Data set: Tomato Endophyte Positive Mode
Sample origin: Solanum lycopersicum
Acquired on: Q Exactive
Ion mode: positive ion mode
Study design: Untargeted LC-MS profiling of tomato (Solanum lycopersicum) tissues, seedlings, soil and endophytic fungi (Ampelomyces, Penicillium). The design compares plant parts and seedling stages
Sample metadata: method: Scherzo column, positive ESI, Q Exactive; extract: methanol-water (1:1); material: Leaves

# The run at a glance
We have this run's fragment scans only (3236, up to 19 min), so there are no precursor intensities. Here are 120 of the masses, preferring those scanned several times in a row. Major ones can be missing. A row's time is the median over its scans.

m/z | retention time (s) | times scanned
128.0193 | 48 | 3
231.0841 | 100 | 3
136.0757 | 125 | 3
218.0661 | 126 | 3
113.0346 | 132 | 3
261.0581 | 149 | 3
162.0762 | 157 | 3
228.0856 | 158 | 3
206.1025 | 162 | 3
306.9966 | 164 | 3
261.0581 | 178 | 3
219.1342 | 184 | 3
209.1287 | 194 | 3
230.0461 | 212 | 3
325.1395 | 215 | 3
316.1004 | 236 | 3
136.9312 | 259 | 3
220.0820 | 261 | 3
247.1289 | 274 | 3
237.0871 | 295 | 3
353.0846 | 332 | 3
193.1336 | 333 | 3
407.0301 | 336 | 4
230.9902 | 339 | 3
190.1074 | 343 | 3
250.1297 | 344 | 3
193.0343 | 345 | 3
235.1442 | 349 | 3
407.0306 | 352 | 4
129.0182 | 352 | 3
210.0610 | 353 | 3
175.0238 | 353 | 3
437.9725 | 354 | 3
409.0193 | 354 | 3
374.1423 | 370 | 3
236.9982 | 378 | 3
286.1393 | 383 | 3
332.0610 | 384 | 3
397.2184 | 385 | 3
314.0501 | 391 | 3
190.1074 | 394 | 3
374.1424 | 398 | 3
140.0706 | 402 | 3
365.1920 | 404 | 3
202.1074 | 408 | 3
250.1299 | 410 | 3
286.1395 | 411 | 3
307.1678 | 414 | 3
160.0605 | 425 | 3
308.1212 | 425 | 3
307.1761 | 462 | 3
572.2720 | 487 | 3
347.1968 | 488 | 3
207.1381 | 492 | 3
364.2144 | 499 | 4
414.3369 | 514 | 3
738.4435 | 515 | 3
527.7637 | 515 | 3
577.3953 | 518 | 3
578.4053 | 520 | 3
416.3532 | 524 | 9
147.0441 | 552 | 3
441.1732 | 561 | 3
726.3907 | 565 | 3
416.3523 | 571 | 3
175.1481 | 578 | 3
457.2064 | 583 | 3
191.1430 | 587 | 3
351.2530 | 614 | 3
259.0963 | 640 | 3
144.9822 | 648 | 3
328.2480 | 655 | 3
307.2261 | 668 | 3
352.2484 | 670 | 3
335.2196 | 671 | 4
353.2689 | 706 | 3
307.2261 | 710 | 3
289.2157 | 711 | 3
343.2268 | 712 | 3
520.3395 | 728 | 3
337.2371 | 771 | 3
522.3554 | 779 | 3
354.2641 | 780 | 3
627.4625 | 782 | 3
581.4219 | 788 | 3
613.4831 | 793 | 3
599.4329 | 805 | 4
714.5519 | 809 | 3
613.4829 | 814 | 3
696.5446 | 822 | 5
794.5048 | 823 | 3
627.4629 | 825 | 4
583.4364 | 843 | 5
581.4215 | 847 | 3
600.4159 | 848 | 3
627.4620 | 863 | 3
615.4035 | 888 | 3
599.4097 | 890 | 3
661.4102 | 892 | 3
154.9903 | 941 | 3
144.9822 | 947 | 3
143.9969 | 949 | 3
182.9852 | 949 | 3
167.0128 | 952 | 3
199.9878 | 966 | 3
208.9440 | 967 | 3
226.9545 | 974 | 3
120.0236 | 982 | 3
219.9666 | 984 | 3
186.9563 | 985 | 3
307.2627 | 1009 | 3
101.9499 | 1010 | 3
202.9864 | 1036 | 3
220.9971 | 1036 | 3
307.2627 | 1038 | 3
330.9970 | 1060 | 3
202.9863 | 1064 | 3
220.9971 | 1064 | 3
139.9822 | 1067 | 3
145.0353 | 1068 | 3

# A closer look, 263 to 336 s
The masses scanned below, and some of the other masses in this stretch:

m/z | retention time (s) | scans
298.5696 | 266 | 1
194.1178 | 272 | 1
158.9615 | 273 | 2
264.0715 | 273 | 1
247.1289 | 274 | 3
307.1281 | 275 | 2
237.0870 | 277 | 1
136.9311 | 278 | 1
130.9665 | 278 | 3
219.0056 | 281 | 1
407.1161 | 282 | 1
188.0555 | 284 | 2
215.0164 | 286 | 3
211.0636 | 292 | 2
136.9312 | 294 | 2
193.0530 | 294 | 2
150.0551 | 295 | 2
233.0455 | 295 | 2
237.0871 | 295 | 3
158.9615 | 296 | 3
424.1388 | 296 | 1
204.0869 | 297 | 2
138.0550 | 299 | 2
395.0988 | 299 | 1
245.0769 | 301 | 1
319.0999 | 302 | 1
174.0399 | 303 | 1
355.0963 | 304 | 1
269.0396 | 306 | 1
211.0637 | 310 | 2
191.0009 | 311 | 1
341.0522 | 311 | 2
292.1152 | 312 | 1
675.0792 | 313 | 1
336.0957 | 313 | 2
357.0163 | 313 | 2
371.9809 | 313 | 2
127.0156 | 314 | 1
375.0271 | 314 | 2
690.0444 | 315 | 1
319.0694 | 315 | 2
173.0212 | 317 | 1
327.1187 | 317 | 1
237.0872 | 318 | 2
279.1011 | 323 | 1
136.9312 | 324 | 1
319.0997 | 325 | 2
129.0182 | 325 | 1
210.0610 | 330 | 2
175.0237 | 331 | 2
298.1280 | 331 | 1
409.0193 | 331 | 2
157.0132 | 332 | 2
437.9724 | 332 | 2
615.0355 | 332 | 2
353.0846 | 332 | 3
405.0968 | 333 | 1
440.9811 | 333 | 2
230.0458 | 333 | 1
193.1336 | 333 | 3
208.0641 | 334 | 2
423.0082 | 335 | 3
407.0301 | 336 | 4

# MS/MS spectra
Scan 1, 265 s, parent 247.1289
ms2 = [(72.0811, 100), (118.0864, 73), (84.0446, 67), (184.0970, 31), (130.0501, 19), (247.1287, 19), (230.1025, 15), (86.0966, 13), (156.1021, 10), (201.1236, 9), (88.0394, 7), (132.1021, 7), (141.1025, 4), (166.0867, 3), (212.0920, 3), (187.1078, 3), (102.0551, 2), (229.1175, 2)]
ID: [M+H]+ of C10H18N2O5; best candidate, uncertain: gamma-glutamylvaline, CC(C)C(NC(=O)CCC(N)C(=O)O)C(=O)O. Estimated probability 0.70. Class: Carboxylic acids and derivatives.
Fragment ions: 72.0811 C4H10N+ loss of C6H9NO5; 84.0446 C4H6NO+ loss of C6H13NO4; 86.0966 C5H12N+ loss of C5H7NO5; 88.0394 C3H6NO2+ loss of C7H13NO3; 118.0864 C5H12NO2+ loss of C5H7NO3; 130.0501 C5H8NO3+ loss of C5H11NO2; 132.1021 C6H14NO2+ loss of C4H5NO3; 156.1021 C8H14NO2+ loss of C2H5NO3; 184.0970 C9H14NO3+ loss of CH5NO2; 201.1236 C9H17N2O3+ loss of CH2O2; 230.1025 C10H16NO5+ loss of NH3; 247.1287 C10H19N2O5+ precursor
Possible structures for C10H18N2O5 [M+H]+ (probability): gamma-glutamylvaline, CC(C)C(NC(=O)CCC(N)C(=O)O)C(=O)O (0.70); 2-amino-5-[[(1S)-1-carboxybutyl]amino]-5-oxopentanoic acid, CCCC(NC(=O)CCC(N)C(=O)O)C(=O)O (0.04); other (0.26)

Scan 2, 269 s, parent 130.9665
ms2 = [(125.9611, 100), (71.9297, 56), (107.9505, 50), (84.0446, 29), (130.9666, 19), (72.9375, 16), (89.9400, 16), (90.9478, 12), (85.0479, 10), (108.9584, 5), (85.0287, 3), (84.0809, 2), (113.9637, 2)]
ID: Likely inorganic or metal-containing ion. Estimated probability 0.80.

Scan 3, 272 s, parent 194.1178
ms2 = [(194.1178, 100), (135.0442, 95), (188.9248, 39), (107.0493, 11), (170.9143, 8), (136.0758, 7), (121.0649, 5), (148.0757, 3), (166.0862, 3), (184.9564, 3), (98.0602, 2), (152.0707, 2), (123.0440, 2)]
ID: [M]+ of C11H16NO2; best candidate, uncertain: (4-carboxyphenyl)methyl-trimethylazanium, C[N+](C)(C)Cc1ccc(C(=O)O)cc1. Estimated probability 0.54.
Fragment ions: 107.0493 C7H7O+ loss of C4H9NO; 121.0649 C8H9O+ loss of C3H7NO; 135.0442 C8H7O2+ loss of C3H9N; 136.0758 C8H10NO+ loss of C3H6O; 194.1178 C11H16NO2+ precursor
Possible structures for C11H16NO2 [M]+ (probability): (4-carboxyphenyl)methyl-trimethylazanium, C[N+](C)(C)Cc1ccc(C(=O)O)cc1 (0.54); (3-carboxyphenyl)methyl-trimethylazanium, C[N+](C)(C)Cc1cccc(C(=O)O)c1 (0.03); other (0.43)

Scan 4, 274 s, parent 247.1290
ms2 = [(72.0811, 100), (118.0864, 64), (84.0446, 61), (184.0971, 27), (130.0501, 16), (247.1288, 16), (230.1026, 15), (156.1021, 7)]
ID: Likely gamma-glutamylvaline, CC(C)C(NC(=O)CCC(N)C(=O)O)C(=O)O (C10H18N2O5, [M+H]+). Estimated probability 0.71. Class: Carboxylic acids and derivatives.
Fragment ions: 72.0811 C4H10N+ valine immonium; 84.0446 C4H6NO+ loss of C6H13NO4; 118.0864 C5H12NO2+ loss of C5H7NO3; 130.0501 C5H8NO3+ loss of C5H11NO2; 156.1021 C8H14NO2+ loss of C2H5NO3; 184.0971 C9H14NO3+ loss of CH5NO2; 230.1026 C10H16NO5+ loss of NH3; 247.1288 C10H19N2O5+ precursor
Possible structures for C10H18N2O5 [M+H]+ (probability): gamma-glutamylvaline, CC(C)C(NC(=O)CCC(N)C(=O)O)C(=O)O (0.71); 2-amino-5-[[(1S)-1-carboxybutyl]amino]-5-oxopentanoic acid, CCCC(NC(=O)CCC(N)C(=O)O)C(=O)O (0.04); other (0.25)

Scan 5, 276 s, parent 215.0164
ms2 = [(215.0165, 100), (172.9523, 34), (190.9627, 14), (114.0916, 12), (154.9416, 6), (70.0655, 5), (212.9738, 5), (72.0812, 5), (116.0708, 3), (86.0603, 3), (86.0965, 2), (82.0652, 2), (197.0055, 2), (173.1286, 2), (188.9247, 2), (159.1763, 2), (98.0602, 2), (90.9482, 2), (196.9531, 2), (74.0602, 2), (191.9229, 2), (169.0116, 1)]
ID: Likely inorganic or metal-containing ion. Estimated probability 0.80.

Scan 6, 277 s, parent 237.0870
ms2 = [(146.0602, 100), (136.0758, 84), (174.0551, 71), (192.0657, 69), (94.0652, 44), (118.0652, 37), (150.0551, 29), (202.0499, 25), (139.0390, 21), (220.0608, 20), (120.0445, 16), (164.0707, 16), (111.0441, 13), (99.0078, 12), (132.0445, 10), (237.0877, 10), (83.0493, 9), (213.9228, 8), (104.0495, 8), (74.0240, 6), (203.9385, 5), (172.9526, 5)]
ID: Formylkynurenine, C11H12N2O4, [M+H]+, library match (level 2). SMILES NC(CC(=O)c1ccccc1NC=O)C(=O)O. Compound class: Organic oxygen compounds > Organooxygen compounds.
Fragment ions: 74.0240 C2H4NO2+ loss of C9H9NO2; 94.0652 C6H8N+ loss of C5H5NO4; 99.0078 C4H3O3+ loss of C7H10N2O; 104.0495 C7H6N+ loss of C4H7NO4; 118.0652 C8H8N+ loss of C3H5NO4; 120.0445 C7H6NO+ loss of C4H7NO3; 132.0445 C8H6NO+ loss of C3H7NO3; 136.0758 C8H10NO+ loss of C3H3NO3; 146.0602 C9H8NO+ loss of C2H5NO3; 150.0551 C8H8NO2+ loss of C3H5NO2; 164.0707 C9H10NO2+ loss of C2H3NO2; 174.0551 C10H8NO2+ loss of CH5NO2; 192.0657 C10H10NO3+ loss of CH3NO; 202.0499 C11H8NO3+ loss of H2O + NH3; 220.0608 C11H10NO4+ loss of NH3; 237.0877 C11H13N2O4+ precursor

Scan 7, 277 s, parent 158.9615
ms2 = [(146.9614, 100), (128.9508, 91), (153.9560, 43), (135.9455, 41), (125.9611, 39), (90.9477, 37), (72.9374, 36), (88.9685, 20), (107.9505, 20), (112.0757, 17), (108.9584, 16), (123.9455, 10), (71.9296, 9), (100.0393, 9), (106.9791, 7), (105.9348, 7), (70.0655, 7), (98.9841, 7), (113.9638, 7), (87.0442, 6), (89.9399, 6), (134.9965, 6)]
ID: Likely salt cluster ion. Estimated probability 0.80.

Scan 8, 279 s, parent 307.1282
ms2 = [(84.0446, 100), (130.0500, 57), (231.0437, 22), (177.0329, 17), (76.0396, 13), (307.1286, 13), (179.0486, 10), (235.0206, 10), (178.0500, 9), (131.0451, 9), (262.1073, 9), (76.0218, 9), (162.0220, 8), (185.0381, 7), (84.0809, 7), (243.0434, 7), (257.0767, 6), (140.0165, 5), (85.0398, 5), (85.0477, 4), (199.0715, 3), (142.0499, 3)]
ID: Fragments with one fitting formula: 130.0500 C5H8NO3+, 84.0809 C5H10N+, 84.0446 C4H6NO+, 76.0396 C2H6NO2+. Candidate ion formulas, none certain: C15H19N2O5+, score 0.23.

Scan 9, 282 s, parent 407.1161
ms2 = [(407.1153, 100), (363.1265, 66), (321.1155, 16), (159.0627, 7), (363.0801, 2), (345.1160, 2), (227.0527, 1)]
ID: C14H24NaO12+; most likely C14H24O12 as [M+Na]+. No structure assigned. Estimated probability 0.99.
Fragment ions: 159.0627 C5H12NaO4+; 321.1155 C11H22NaO9+ loss of C3H2O3; 363.1265 C13H24NaO10+ loss of CO2; 407.1153 C14H24NaO12+ precursor

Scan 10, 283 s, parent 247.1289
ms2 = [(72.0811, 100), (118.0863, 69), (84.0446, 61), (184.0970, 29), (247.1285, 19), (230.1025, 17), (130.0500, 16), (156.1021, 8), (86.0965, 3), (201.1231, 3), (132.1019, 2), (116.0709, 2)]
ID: Likely gamma-glutamylvaline, CC(C)C(NC(=O)CCC(N)C(=O)O)C(=O)O (C10H18N2O5, [M+H]+). Estimated probability 0.71. Class: Carboxylic acids and derivatives.
Fragment ions: 72.0811 C4H10N+ valine immonium; 84.0446 C4H6NO+ loss of C6H13NO4; 118.0863 C5H12NO2+ loss of C5H7NO3; 130.0500 C5H8NO3+ loss of C5H11NO2; 156.1021 C8H14NO2+ loss of C2H5NO3; 184.0970 C9H14NO3+ loss of CH5NO2; 230.1025 C10H16NO5+ loss of NH3; 247.1285 C10H19N2O5+ precursor
Possible structures for C10H18N2O5 [M+H]+ (probability): gamma-glutamylvaline, CC(C)C(NC(=O)CCC(N)C(=O)O)C(=O)O (0.71); 2-amino-5-[[(1S)-1-carboxybutyl]amino]-5-oxopentanoic acid, CCCC(NC(=O)CCC(N)C(=O)O)C(=O)O (0.04); other (0.25)

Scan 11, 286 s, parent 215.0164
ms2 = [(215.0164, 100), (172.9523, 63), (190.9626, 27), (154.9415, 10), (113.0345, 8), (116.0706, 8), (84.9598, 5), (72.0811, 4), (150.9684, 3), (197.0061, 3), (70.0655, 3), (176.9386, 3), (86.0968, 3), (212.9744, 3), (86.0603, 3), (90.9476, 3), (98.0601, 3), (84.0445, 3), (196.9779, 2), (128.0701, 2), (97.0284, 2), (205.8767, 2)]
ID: Likely inorganic or metal-containing ion. Estimated probability 0.80.

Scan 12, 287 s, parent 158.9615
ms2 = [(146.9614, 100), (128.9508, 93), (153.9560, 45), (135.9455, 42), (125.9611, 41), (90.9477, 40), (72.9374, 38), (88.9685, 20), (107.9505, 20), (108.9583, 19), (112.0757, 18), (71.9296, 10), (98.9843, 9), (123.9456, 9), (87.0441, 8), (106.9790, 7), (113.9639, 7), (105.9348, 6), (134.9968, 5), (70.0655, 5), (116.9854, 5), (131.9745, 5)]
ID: Likely salt cluster ion. Estimated probability 0.80.

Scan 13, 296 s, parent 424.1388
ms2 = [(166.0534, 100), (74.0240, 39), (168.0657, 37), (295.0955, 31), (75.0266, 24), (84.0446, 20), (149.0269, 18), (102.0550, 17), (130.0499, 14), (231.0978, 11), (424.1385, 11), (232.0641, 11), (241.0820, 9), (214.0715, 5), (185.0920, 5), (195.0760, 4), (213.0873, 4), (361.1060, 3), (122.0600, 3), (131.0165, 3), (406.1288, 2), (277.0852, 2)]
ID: C15H26N3O9S+; most likely C15H25N3O9S as [M+H]+. No structure assigned. Estimated probability 0.81.
Fragment ions: 74.0240 C2H4NO2+; 75.0266 C3H7S+; 84.0446 C4H6NO+; 102.0550 C4H8NO2+; 130.0499 C5H8NO3+; 149.0269 C5H9O3S+; 166.0534 C5H12NO3S+; 168.0657 C8H10NO3+; 185.0920 C8H13N2O3+; 195.0760 C9H11N2O3+; 214.0715 C9H12NO5+; 231.0978 C9H15N2O5+ loss of C6H11NO4S; 232.0641 C9H14NO4S+ loss of C6H12N2O5; 241.0820 C10H13N2O5+ loss of C5H13NO4S; 295.0955 C10H19N2O6S+ loss of C5H7NO3; 424.1385 C15H26N3O9S+ precursor
Possible structures for C15H25N3O9S [M+H]+ (probability): CS(=O)CCC(NC(=O)C(CCC(=O)O)NC(=O)C(N)CCC(=O)O)C(=O)O (in silico) (0.06); CS(=O)CCC(NC(=O)C(CCC(=O)O)NC(=O)CCC(N)C(=O)O)C(=O)O (in silico) (0.05); CS(=O)CCC(NC(=O)CCC(NC(=O)CCC(N)C(=O)O)C(=O)O)C(=O)O (in silico) (0.03); other (0.86)

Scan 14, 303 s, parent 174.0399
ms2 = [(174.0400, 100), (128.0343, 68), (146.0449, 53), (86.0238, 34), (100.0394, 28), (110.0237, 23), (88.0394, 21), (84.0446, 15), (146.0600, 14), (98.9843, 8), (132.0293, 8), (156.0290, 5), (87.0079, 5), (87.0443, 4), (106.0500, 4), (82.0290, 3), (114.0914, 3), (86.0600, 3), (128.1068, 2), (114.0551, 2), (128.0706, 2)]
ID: Composition C6H8NO5+; not identified further. Estimated probability 1.00.
Fragment ions: 82.0290 C4H4NO+ loss of C2H4O4; 84.0446 C4H6NO+ loss of C2H2O4; 86.0238 C3H4NO2+ loss of C3H4O3; 87.0079 C3H3O3+ loss of C3H5NO2; 87.0443 C4H7O2+ loss of C2HNO3; 88.0394 C3H6NO2+ loss of C3H2O3; 100.0394 C4H6NO2+ loss of C2H2O3; 110.0237 C5H4NO2+ loss of CH2O2 + H2O; 128.0343 C5H6NO3+ loss of CH2O2; 132.0293 C4H6NO4+ loss of C2H2O; 146.0449 C5H8NO4+ loss of CO; 156.0290 C6H6NO4+ loss of H2O; 174.0400 C6H8NO5+ precursor

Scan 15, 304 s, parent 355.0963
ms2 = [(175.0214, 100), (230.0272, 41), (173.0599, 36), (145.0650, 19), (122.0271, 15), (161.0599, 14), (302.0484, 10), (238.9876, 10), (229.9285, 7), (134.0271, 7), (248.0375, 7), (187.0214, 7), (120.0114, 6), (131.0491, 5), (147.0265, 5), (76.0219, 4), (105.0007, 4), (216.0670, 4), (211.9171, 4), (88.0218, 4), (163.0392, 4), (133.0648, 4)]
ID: Candidate ion formulas, none certain: C15H19N2O6S+, score 0.35.

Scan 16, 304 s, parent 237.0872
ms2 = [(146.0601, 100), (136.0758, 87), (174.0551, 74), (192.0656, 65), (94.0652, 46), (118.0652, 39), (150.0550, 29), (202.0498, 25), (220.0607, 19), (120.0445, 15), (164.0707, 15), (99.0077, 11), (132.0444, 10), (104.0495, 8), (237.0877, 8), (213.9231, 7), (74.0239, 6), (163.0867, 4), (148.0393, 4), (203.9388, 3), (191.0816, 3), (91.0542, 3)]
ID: [M+H]+ of Formylkynurenine (C11H12N2O4); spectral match. NC(CC(=O)c1ccccc1NC=O)C(=O)O Regioisomers cannot be ruled out by MS2. Belongs to Organooxygen compounds.
Fragment ions: 74.0239 C2H4NO2+ loss of C9H9NO2; 91.0542 C7H7+ loss of C4H6N2O4; 94.0652 C6H8N+ loss of C5H5NO4; 99.0077 C4H3O3+ loss of C7H10N2O; 104.0495 C7H6N+ loss of C4H7NO4; 118.0652 C8H8N+ loss of C3H5NO4; 120.0445 C7H6NO+ loss of C4H7NO3; 132.0444 C8H6NO+ loss of C3H7NO3; 136.0758 C8H10NO+ loss of C3H3NO3; 146.0601 C9H8NO+ loss of C2H5NO3; 148.0393 C8H6NO2+ loss of C3H7NO2; 150.0550 C8H8NO2+ loss of C3H5NO2; 163.0867 C9H11N2O+ loss of C2H2O3; 164.0707 C9H10NO2+ loss of C2H3NO2; 174.0551 C10H8NO2+ loss of CH5NO2; 191.0816 C10H11N2O2+ loss of CH2O2; 192.0656 C10H10NO3+ loss of CH3NO; 202.0498 C11H8NO3+ loss of H2O + NH3; 220.0607 C11H10NO4+ loss of NH3; 237.0877 C11H13N2O4+ precursor

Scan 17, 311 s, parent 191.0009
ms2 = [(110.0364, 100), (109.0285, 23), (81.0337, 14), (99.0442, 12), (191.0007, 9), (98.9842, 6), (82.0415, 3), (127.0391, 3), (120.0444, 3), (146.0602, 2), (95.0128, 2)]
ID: Composition C6H7O5S+; not identified further. Possibly formed in the source. Estimated probability 0.98.
Fragment ions: 81.0337 C5H5O+ loss of CH2O4S; 99.0442 C5H7O2+ loss of CO3S; 109.0285 C6H5O2+ loss of H2O3S; 110.0364 C6H6O2+•; 191.0007 C6H7O5S+ precursor

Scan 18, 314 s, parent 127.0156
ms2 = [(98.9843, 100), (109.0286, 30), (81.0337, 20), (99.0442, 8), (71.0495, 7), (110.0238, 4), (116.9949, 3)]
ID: [M+H]+ of C2H7O4P; a weak lead is Ethyl dihydrogen phosphate, CCOP(=O)(O)O or something close to it. Estimated probability 0.52. Class: Organic phosphoric acids and derivatives.
Fragment ions: 98.9843 H4O4P+ loss of C2H4
Possible structures for C2H7O4P [M+H]+ (probability): Ethyl dihydrogen phosphate, CCOP(=O)(O)O (0.47); other (0.53)

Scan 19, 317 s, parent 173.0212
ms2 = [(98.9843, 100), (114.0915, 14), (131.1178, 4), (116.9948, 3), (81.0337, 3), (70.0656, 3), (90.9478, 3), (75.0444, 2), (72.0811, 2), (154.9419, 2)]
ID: C3H10O6P+; most likely C3H9O6P as [M+H]+. No structure assigned. Estimated probability 0.98.
Fragment ions: 98.9843 H4O4P+ loss of C3H6O2
Possible structures for C3H9O6P [M+H]+ (probability): Glycerol 3-phosphate, O=P(O)(O)OCC(O)CO (0.13); Glycerol 2-phosphate, O=P(O)(O)OC(CO)CO (0.13); 1,1-dihydroxypropan-2-yl dihydrogen phosphate, CC(OP(=O)(O)O)C(O)O (0.04); 1,2-dihydroxypropyl dihydrogen phosphate, CC(O)C(O)OP(=O)(O)O (0.04); other (0.66)

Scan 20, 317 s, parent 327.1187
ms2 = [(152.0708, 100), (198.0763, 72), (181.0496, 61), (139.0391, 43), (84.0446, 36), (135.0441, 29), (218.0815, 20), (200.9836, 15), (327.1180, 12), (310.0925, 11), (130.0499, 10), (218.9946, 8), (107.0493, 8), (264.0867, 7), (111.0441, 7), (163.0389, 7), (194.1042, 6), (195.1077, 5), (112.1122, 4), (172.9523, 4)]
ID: Likely NC(CCC(=O)NC(Cc1ccc(O)c(O)c1)C(=O)O)C(=O)O (C14H18N2O7, [M+H]+). Estimated probability 0.71. Class: Carboxylic acids and derivatives.
Fragment ions: 84.0446 C4H6NO+; 107.0493 C7H7O+ hydroxybenzyl; 111.0441 C6H7O2+; 112.1122 C7H14N+; 130.0499 C5H8NO3+ loss of C9H11NO4; 135.0441 C8H7O2+ loss of C6H12N2O5; 139.0391 C7H7O3+ loss of C7H12N2O4; 152.0708 C8H10NO2+ loss of C6H9NO5; 163.0389 C9H7O3+ loss of C5H12N2O4; 181.0496 C9H9O4+ loss of C5H10N2O3; 198.0763 C9H12NO4+ loss of C5H7NO3; 218.0815 C12H12NO3+ loss of C2H7NO4; 264.0867 C13H14NO5+ loss of CH5NO2; 310.0925 C14H16NO7+ loss of NH3; 327.1180 C14H19N2O7+ precursor
Possible structures for C14H18N2O7 [M+H]+ (probability): NC(CCC(=O)NC(Cc1ccc(O)c(O)c1)C(=O)O)C(=O)O (0.71); other (0.29)

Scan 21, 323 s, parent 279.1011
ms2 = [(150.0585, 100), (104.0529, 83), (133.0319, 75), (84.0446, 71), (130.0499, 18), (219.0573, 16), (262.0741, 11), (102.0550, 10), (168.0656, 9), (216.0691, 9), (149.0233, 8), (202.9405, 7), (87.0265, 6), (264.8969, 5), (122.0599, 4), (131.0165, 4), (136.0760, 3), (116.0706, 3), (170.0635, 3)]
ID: [M+H]+ of gamma-Glutamylmethionine (C10H18N2O5S); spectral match. CSCCC(NC(=O)CCC(N)C(=O)O)C(=O)O. (Organic acids and derivatives > Carboxylic acids and derivatives).
Fragment ions: 84.0446 C4H6NO+ loss of C6H13NO4S; 87.0265 C4H7S+ loss of C6H12N2O5; 102.0550 C4H8NO2+ loss of C6H11NO3S; 104.0529 C4H10NS+ loss of C6H9NO5; 122.0599 C7H8NO+; 130.0499 C5H8NO3+ loss of C5H11NO2S; 131.0165 C5H7O2S+ loss of C5H12N2O3; 133.0319 C5H9O2S+ loss of C5H10N2O3; 150.0585 C5H12NO2S+ loss of C5H7NO3; 168.0656 C8H10NO3+; 170.0635 C8H12NOS+ loss of C2H7NO4; 216.0691 C9H14NO3S+ loss of CH5NO2; 262.0741 C10H16NO5S+ loss of NH3

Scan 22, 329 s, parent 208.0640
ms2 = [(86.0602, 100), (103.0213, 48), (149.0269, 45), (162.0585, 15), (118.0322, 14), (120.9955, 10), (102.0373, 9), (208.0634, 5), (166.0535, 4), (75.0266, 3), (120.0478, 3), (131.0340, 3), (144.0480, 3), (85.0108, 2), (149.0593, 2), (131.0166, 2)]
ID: C7H14NO4S+; most likely C7H13NO4S as [M+H]+. No structure assigned. Estimated probability 1.00. Class: Carboxylic acids and derivatives.
Fragment ions: 86.0602 C4H8NO+ loss of C3H6O3S; 102.0373 C4H8NS+ loss of C3H6O4; 103.0213 C4H7OS+ loss of C3H7NO3; 118.0322 C4H8NOS+ loss of C3H6O3; 120.9955 C3H5O3S+ loss of C4H9NO; 149.0269 C5H9O3S+ loss of C2H5NO; 162.0585 C6H12NO2S+ loss of CH2O2; 166.0535 C5H12NO3S+ loss of C2H2O; 208.0634 C7H14NO4S+ precursor
Possible structures for C7H13NO4S [M+H]+ (probability): CC(=O)NCCSCC(O)C(=O)O (in silico) (0.17); S-(2-Hydroxyethyl)-N-acetyl-cysteine, CC(=O)NC(CSCCO)C(=O)O (0.04); other (0.79)

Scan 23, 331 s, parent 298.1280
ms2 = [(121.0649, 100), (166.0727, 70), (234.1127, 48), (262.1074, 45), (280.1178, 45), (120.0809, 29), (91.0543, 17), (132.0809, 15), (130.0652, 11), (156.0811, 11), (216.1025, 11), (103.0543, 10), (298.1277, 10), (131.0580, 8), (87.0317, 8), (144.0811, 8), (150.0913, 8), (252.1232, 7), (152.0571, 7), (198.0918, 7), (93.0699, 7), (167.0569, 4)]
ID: C14H20NO6+; most likely C14H19NO6 as [M+H]+. No structure assigned. Estimated probability 0.93. Class: Carboxylic acids and derivatives.
Fragment ions: 91.0543 C7H7+; 93.0699 C7H9+; 103.0543 C8H7+ loss of C6H13NO6; 120.0809 C8H10N+ loss of C6H10O6; 121.0649 C8H9O+ loss of C6H11NO5; 130.0652 C9H8N+ loss of C5H12O6; 132.0809 C9H10N+ loss of C5H10O6; 144.0811 C10H10N+ loss of C4H10O6; 150.0913 C9H12NO+ loss of C5H8O5; 156.0811 C11H10N+; 198.0918 C13H12NO+; 216.1025 C13H14NO2+; 234.1127 C13H16NO3+ loss of CH2O2 + H2O; 252.1232 C13H18NO4+ loss of CH2O2; 262.1074 C14H16NO4+ loss of 2 H2O; 280.1178 C14H18NO5+ loss of H2O; 298.1277 C14H20NO6+ precursor
Possible structures for C14H19NO6 [M+H]+ (probability): O=C(O)C(Cc1ccccc1)NCC(=O)C(O)C(O)CO (0.17); O=C(O)C(Cc1ccccc1)NCC1(O)OCC(O)C1O (0.14); other (0.69)

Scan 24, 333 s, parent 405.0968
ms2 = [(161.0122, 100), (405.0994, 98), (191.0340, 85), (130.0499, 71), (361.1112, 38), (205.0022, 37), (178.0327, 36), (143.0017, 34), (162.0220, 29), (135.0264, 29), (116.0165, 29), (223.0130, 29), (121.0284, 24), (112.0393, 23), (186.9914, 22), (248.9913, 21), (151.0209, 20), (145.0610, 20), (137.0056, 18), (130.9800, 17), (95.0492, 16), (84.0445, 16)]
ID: Probably not a sample metabolite as such: calcium adduct ion, CaC11H27NO10S+. Estimated probability 0.55.

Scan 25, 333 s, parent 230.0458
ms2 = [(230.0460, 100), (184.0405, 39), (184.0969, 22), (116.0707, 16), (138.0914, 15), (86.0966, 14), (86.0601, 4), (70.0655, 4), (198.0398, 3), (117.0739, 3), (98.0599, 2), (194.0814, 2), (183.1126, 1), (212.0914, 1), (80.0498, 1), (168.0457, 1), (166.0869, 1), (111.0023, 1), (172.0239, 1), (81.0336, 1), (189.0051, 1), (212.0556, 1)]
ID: Comes out with scan 22, and together they fit one molecule, C7H13NO4S, as [M+H]+ there and [M+Na]+ here. The ion is then C7H13NNaO4S+.
Fragment ions: 70.0655 C4H8N+ loss of C3H5NaO4S; 86.0601 C4H8NO+ loss of C3H5NaO3S; 86.0966 C5H12N+ loss of C2HNaO4S; 98.0599 C5H8NO+ loss of C2H5NaO3S; 116.0707 C5H10NO2+ loss of C2H3NaO2S; 184.0405 C6H11NNaO2S+ loss of CH2O2; 230.0460 C7H13NNaO4S+ precursor

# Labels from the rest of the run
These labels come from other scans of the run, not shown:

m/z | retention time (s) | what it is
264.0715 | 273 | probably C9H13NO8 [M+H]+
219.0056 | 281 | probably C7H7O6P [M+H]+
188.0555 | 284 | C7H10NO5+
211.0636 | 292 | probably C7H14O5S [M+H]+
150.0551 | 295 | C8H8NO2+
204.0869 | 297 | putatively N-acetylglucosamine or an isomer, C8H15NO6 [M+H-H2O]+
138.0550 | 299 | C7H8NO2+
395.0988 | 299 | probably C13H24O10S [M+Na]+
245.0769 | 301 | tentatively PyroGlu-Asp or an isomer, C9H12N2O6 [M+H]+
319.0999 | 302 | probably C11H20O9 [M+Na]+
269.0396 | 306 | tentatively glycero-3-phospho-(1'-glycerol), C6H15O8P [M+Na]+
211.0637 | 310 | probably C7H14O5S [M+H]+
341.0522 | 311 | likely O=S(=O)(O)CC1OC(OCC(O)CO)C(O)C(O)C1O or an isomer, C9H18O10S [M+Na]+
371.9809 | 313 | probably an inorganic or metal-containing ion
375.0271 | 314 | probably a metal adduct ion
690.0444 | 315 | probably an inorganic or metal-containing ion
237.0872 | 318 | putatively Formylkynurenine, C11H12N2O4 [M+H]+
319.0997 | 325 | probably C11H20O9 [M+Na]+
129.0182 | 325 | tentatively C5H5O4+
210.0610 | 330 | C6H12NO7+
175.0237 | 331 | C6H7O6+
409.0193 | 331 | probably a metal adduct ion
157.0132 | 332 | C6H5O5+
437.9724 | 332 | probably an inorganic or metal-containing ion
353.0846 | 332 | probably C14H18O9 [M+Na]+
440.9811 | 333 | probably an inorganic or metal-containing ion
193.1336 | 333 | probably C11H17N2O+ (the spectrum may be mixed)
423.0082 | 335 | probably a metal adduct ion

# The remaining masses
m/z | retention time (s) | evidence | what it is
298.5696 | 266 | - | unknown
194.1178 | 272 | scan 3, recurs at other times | tentatively (4-carboxyphenyl)methyl-trimethylazanium, C11H16NO2 [M]+, usually a lab contaminant (perhaps background, or a peak's tail)
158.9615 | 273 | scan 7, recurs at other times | probably a salt cluster ion (perhaps background, or a peak's tail)
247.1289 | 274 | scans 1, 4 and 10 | likely gamma-glutamylvaline, C10H18N2O5 [M+H]+
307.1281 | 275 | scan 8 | unknown
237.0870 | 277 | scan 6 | putatively Formylkynurenine, C11H12N2O4 [M+H]+
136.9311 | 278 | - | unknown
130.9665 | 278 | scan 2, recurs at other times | probably an inorganic or metal-containing ion (perhaps background, or a peak's tail)
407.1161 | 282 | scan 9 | probably C14H24O12 [M+Na]+
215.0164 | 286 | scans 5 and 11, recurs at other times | probably an inorganic or metal-containing ion (perhaps background, or a peak's tail)
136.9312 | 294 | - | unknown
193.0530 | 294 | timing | probably [M+H-H2O]+ of the molecule that gives 211.0636 (C7H14O5S)
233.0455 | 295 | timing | probably [M+Na]+ of the molecule that gives 211.0636 (C7H14O5S)
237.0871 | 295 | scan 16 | putatively Formylkynurenine, C11H12N2O4 [M+H]+
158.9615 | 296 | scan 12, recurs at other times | probably a salt cluster ion (perhaps background, or a peak's tail)
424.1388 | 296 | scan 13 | probably C15H25N3O9S [M+H]+
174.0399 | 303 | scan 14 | C6H8NO5+
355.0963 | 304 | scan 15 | unknown
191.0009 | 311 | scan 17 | C6H7O5S+
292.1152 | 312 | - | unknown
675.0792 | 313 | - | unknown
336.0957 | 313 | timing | probably [M+NH4]+ of the molecule that gives 341.0522 (likely O=S(=O)(O)CC1OC(OCC(O)CO)C(O)C(O)C1O or an isomer)
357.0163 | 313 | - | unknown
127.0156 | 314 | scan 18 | tentatively Ethyl dihydrogen phosphate or an isomer, C2H7O4P [M+H]+
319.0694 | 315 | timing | probably [M+H]+ of the molecule that gives 341.0522 (likely O=S(=O)(O)CC1OC(OCC(O)CO)C(O)C(O)C1O or an isomer)
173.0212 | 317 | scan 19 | probably C3H9O6P [M+H]+
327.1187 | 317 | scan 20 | likely NC(CCC(=O)NC(Cc1ccc(O)c(O)c1)C(=O)O)C(=O)O, C14H18N2O7 [M+H]+
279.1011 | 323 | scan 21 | putatively gamma-Glutamylmethionine, C10H18N2O5S [M+H]+
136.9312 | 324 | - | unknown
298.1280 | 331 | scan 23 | probably C14H19NO6 [M+H]+
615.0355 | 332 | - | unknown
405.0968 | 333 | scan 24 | probably a calcium adduct ion
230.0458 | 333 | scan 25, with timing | probably [M+Na]+ of the molecule that gives 208.0641 (C7H13NO4S)
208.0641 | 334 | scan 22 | probably C7H13NO4S [M+H]+
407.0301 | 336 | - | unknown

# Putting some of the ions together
- At 292 s, 3 masses probably come from one molecule, C7H14O5S: 211.0636 [M+H]+, 233.0455 [M+Na]+ and 193.0530 [M+H-H2O]+.
- At 311 s, 3 masses probably come from one molecule, likely O=S(=O)(O)CC1OC(OCC(O)CO)C(O)C(O)C1O or an isomer (C9H18O10S): 341.0522 [M+Na]+, 319.0694 [M+H]+ and 336.0957 [M+NH4]+.
- At 334 s, 2 masses probably come from one molecule, C7H13NO4S: 208.0641 [M+H]+ and 230.0458 [M+Na]+.